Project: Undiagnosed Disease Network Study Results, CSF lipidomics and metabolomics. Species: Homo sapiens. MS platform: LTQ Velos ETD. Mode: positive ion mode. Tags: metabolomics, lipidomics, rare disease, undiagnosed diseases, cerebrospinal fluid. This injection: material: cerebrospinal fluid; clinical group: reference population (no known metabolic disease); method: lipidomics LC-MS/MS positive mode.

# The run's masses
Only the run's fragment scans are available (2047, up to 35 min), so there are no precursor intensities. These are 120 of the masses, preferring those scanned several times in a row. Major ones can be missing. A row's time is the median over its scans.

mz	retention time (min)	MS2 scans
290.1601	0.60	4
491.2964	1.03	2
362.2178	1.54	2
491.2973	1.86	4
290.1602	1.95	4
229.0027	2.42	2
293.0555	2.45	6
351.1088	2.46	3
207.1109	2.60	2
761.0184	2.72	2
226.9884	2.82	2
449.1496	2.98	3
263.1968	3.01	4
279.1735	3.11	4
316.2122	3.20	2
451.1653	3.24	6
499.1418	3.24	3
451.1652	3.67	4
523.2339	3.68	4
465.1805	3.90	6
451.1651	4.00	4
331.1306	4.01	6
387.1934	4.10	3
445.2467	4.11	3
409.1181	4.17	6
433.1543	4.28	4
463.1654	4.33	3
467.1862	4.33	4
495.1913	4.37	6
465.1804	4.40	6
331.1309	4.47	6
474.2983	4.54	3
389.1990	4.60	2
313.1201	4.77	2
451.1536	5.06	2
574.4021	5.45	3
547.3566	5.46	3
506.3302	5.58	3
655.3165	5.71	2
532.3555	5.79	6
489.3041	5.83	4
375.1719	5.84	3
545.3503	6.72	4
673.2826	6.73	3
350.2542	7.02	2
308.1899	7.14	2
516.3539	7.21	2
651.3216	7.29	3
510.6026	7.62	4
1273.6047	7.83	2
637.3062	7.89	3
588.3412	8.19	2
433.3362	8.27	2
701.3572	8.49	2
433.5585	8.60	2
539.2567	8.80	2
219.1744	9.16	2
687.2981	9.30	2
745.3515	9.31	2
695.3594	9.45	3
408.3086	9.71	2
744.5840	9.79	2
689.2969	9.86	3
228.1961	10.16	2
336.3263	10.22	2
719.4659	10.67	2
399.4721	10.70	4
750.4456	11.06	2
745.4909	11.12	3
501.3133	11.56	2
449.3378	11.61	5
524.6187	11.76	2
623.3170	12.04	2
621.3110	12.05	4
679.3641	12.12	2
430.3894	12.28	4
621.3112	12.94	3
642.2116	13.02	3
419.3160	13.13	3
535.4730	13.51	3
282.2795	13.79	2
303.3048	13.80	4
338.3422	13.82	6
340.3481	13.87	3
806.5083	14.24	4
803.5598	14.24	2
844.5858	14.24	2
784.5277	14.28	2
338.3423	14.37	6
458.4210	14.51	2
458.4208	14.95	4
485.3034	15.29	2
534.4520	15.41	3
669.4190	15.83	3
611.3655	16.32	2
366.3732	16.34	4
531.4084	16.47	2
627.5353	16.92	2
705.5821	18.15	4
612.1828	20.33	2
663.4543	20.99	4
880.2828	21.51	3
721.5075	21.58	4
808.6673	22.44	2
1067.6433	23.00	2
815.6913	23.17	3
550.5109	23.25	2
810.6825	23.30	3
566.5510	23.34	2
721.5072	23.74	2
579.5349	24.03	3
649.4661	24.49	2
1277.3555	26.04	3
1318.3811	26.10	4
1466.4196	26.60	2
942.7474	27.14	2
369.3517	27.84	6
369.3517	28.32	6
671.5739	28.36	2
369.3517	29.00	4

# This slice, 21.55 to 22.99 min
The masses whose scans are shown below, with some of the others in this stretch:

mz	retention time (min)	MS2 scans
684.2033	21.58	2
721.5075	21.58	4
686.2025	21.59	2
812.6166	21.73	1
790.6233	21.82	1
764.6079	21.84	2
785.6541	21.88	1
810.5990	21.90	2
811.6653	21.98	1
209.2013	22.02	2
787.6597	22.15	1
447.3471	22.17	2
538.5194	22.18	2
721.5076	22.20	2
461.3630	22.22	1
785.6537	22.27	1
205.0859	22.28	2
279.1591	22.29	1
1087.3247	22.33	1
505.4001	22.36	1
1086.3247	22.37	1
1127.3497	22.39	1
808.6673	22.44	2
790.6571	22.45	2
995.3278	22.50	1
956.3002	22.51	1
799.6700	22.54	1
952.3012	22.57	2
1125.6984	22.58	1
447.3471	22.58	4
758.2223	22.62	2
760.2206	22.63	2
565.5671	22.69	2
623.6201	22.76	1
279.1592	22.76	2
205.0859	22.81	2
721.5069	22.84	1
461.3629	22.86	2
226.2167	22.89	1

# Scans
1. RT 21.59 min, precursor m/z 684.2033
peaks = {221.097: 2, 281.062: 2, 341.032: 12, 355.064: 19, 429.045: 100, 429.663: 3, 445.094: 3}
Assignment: Likely siloxane background ion. A better scan would help confirm this. Estimated probability 0.93.

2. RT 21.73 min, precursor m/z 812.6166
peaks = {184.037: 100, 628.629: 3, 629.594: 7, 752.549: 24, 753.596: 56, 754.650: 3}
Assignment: Likely formula C46H86NO8P ([M+H]+, ion C46H87NO8P+). Estimated probability 0.81. Likely class: Glycerophospholipids.
Fragment ions:
184.037 C4H11NO5P+

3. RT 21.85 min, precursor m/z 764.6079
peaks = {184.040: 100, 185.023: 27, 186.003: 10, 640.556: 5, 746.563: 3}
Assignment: A weak lead: PC 34:0, C42H84NO8P, [M+H]+. What was isolated is the M+2 isotope of that ion. Estimated probability 0.55.

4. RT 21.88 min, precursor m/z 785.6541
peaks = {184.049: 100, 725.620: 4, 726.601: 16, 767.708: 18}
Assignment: Likely formula C45H89N2O6P ([M+H]+, ion C45H90N2O6P+). Estimated probability 0.85.

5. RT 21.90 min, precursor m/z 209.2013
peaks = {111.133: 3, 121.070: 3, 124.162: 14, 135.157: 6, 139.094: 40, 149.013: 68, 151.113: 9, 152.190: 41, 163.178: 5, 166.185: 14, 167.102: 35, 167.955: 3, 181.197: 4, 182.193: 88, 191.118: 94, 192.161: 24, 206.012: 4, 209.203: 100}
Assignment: Ion formula C13H25N2+; adduct and structure open. A better scan would help confirm this. Some main peaks are unassigned, so the spectrum may be mixed.

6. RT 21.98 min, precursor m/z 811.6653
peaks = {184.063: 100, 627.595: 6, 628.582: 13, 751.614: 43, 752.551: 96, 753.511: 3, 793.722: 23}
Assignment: Ion formula probably C47H92N2O6P+. A better scan would help confirm this. Estimated probability 0.51.
Fragment ions:
184.063 C11H8N2O+•
751.614 C44H84N2O5P+ (loss of C3H8O)

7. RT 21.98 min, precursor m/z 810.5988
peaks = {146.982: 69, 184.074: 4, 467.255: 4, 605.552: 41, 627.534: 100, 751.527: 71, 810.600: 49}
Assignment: Ion formula C44H86NNaO8P+; adduct and structure open. A better scan would help confirm this. Estimated probability 0.91.
Fragment ions:
146.982 C2H5NaO4P+
467.255 C23H41NaO6P+
605.552 C39H73O4+
751.527 C41H77NaO8P+ (loss of C3H9N)
810.600 C44H86NNaO8P+ (precursor)

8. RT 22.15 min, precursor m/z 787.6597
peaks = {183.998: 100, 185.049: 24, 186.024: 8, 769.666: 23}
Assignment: Ion formula probably C45H90N2O6P+. What was isolated is the M+2 isotope of that ion.

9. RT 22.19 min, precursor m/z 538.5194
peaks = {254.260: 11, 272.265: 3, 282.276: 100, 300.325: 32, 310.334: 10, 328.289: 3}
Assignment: Ion formula C34H68NO3+; adduct and structure open. Some main peaks are unassigned, so the spectrum may be mixed.

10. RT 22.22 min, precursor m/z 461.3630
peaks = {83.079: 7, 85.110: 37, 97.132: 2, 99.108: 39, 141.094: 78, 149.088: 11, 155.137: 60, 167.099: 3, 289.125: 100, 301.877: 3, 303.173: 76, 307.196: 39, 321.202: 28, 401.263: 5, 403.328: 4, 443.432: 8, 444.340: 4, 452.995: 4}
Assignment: Ion formula C29H49O4+; adduct and structure open. A better scan would help confirm this. Some main peaks are unassigned, so the spectrum may be mixed.

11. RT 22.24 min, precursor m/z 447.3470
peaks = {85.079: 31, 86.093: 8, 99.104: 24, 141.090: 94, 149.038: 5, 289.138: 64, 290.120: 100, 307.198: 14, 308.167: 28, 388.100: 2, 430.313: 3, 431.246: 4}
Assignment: Ion formula probably C28H47O4+. Some main peaks are unassigned, so the spectrum may be mixed.

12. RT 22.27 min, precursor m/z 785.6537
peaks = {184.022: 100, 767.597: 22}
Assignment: Ion formula probably C45H90N2O6P+. Some main peaks are unassigned, so the spectrum may be mixed.

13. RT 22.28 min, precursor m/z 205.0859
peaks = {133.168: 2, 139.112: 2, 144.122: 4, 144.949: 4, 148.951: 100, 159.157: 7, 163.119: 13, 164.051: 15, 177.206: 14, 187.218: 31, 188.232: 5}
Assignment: Ion formula probably C12H13O3+. A better scan would help confirm this. Some main peaks are unassigned, so the spectrum may be mixed.

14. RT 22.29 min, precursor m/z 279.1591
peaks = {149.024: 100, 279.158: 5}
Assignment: Likely formula C16H22O4 ([M+H]+, ion C16H23O4+). Estimated probability 0.80. Likely class: Benzene and substituted derivatives. A better scan would help confirm this.
Fragment ions:
149.024 C8H5O3+ (loss of C8H18O)
279.158 C16H23O4+ (precursor)
Chance of each structure for C16H22O4 [M+H]+:
Dibutyl phthalate, CCCCOC(=O)c1ccccc1C(=O)OCCCC 0.27
Octyl hydrogen phthalate, CCCCCCCCOC(=O)c1ccccc1C(=O)O 0.05
Diisobutyl phthalate, CC(C)COC(=O)c1ccccc1C(=O)OCC(C)C 0.04
not listed 0.64

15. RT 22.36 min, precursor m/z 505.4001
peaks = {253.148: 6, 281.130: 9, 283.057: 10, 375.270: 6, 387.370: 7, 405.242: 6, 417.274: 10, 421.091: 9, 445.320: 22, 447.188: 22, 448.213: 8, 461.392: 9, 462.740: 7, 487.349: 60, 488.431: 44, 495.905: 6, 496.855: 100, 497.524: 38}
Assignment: Ion formula probably C30H53N2O4+. A better scan would help confirm this.

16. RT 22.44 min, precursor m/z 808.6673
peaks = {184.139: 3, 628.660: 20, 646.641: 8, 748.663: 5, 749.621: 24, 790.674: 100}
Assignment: Ion formula probably C48H90NO8+. A better scan would help confirm this. Some main peaks are unassigned, so the spectrum may be mixed.

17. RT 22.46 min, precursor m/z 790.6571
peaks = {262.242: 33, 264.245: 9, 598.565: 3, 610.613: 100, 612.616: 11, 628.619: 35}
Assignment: A weak lead: HexCer 42:3;O2, C48H89NO8, [M+H-H2O]+. A better scan would help confirm this. Estimated probability 0.53.
Fragment ions:
610.613 C39H80NO3+ (loss of C9H8O4)

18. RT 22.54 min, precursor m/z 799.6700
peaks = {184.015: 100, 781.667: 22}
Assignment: A weak lead: SM 41:2;O2, C46H92N2O6P, [M]+. Estimated probability 0.54.
Fragment ions:
184.015 C7H7NO3P+

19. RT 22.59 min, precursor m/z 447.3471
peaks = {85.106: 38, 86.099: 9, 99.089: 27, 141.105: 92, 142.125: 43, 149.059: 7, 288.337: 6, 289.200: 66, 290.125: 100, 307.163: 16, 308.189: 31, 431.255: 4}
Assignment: Ion formula probably C28H47O4+. Some main peaks are unassigned, so the spectrum may be mixed.

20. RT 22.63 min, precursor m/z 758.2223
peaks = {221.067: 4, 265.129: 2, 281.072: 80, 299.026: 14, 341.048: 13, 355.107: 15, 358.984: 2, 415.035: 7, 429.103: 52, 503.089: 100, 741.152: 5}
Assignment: Likely siloxane background ion. A better scan would help confirm this. Estimated probability 0.93.

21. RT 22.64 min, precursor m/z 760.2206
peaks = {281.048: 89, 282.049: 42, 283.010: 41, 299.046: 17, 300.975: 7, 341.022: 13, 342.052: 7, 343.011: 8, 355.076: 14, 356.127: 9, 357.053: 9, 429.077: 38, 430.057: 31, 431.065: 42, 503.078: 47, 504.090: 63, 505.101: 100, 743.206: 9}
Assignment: Likely siloxane background ion. A better scan would help confirm this. Estimated probability 0.93.

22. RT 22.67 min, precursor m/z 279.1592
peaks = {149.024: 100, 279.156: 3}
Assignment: Likely formula C16H22O4 ([M+H]+, ion C16H23O4+). Estimated probability 0.83. Likely class: Benzene and substituted derivatives.
Fragment ions:
149.024 C8H5O3+ (loss of C8H18O)
279.156 C16H23O4+ (precursor)
Chance of each structure for C16H22O4 [M+H]+:
Dibutyl phthalate, CCCCOC(=O)c1ccccc1C(=O)OCCCC 0.34
Diisobutyl phthalate, CC(C)COC(=O)c1ccccc1C(=O)OCC(C)C 0.07
Octyl hydrogen phthalate, CCCCCCCCOC(=O)c1ccccc1C(=O)O 0.07
not listed 0.52

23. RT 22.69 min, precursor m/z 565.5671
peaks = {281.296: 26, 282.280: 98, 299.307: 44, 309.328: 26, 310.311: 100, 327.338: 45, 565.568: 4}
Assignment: Likely N-[2-(hexadecanoylamino)ethyl]octadecanamide, CCCCCCCCCCCCCCCCCC(=O)NCCNC(=O)CCCCCCCCCCCCCCC or a close isomer (C36H72N2O2, [M+H]+). Estimated probability 0.73. Likely class: Fatty Acyls.
Fragment ions:
281.296 C18H37N2+
282.280 C18H36NO+
299.307 C18H39N2O+
309.328 C20H41N2+
310.311 C20H40NO+
327.338 C20H43N2O+
565.568 C36H73N2O2+ (precursor)

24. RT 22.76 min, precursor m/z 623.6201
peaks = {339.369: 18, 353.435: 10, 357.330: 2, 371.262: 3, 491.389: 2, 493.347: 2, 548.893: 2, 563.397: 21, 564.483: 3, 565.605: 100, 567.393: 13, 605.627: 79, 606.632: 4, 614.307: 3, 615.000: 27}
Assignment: Likely inorganic or metal-containing ion. A better scan would help confirm this. Estimated probability 0.78.

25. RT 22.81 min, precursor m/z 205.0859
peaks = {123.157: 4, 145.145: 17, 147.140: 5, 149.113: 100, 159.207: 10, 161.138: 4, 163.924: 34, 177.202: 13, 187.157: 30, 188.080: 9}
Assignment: Ion formula probably C12H13O3+. A better scan would help confirm this. Some main peaks are unassigned, so the spectrum may be mixed.

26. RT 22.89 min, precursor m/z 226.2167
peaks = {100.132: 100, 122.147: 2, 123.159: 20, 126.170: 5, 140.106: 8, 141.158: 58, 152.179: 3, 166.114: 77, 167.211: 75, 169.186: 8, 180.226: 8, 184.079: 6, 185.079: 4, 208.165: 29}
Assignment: Ion formula probably C14H28NO+. A better scan would help confirm this. Some main peaks are unassigned, so the spectrum may be mixed.

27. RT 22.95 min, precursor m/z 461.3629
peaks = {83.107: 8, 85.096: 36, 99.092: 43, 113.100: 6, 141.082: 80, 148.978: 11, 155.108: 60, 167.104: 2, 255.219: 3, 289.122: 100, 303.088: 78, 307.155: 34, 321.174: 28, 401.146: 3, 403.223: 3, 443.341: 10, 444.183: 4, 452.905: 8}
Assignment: Ion formula C29H49O4+; adduct and structure open. A better scan would help confirm this. Some main peaks are unassigned, so the spectrum may be mixed.

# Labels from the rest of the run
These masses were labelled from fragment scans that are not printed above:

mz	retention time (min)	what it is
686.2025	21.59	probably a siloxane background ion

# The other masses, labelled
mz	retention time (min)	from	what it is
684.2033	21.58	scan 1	probably a siloxane background ion
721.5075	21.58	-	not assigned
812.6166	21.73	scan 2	probably C46H86NO8P [M+H]+
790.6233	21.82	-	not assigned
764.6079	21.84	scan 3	perhaps an isotope peak of C42H85NO8P+
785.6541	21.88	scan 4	probably C45H89N2O6P [M+H]+
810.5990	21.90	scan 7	probably C44H86NNaO8P+
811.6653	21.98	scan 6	tentatively C47H92N2O6P+
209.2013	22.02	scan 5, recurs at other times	probably C13H25N2+ (the spectrum may be mixed) (perhaps background, or a peak's tail)
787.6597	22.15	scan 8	perhaps an isotope peak of C45H90N2O6P+
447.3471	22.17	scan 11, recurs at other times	tentatively C28H47O4+ (the spectrum may be mixed) (perhaps background, or a peak's tail)
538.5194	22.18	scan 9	probably C34H68NO3+ (the spectrum may be mixed)
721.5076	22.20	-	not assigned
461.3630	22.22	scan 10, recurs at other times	probably C29H49O4+ (the spectrum may be mixed) (perhaps background, or a peak's tail)
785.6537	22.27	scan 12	tentatively C45H90N2O6P+ (the spectrum may be mixed)
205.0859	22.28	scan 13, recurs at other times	tentatively C12H13O3+ (the spectrum may be mixed) (perhaps background, or a peak's tail)
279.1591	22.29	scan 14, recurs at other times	probably C16H22O4 [M+H]+ (perhaps background, or a peak's tail)
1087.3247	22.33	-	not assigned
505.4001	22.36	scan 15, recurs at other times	tentatively C30H53N2O4+ (perhaps background, or a peak's tail)
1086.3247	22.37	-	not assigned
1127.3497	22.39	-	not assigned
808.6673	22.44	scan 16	tentatively C48H90NO8+ (the spectrum may be mixed)
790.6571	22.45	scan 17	tentatively HexCer 42:3;O2, C48H89NO8 [M+H-H2O]+
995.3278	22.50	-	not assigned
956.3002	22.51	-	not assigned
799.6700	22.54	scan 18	tentatively SM 41:2;O2, C46H92N2O6P [M]+
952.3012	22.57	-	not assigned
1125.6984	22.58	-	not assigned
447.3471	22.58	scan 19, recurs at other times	tentatively C28H47O4+ (the spectrum may be mixed) (perhaps background, or a peak's tail)
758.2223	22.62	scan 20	probably a siloxane background ion
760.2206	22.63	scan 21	probably a siloxane background ion
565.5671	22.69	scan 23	likely N-[2-(hexadecanoylamino)ethyl]octadecanamide or an isomer, C36H72N2O2 [M+H]+, usually a lab contaminant
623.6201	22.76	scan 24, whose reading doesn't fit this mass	not assigned
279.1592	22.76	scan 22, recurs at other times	probably C16H22O4 [M+H]+ (perhaps background, or a peak's tail)
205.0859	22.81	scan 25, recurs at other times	tentatively C12H13O3+ (the spectrum may be mixed) (perhaps background, or a peak's tail)
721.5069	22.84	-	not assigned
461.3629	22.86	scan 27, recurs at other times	probably C29H49O4+ (the spectrum may be mixed) (perhaps background, or a peak's tail)
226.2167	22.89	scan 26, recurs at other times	tentatively C14H28NO+ (the spectrum may be mixed) (perhaps background, or a peak's tail)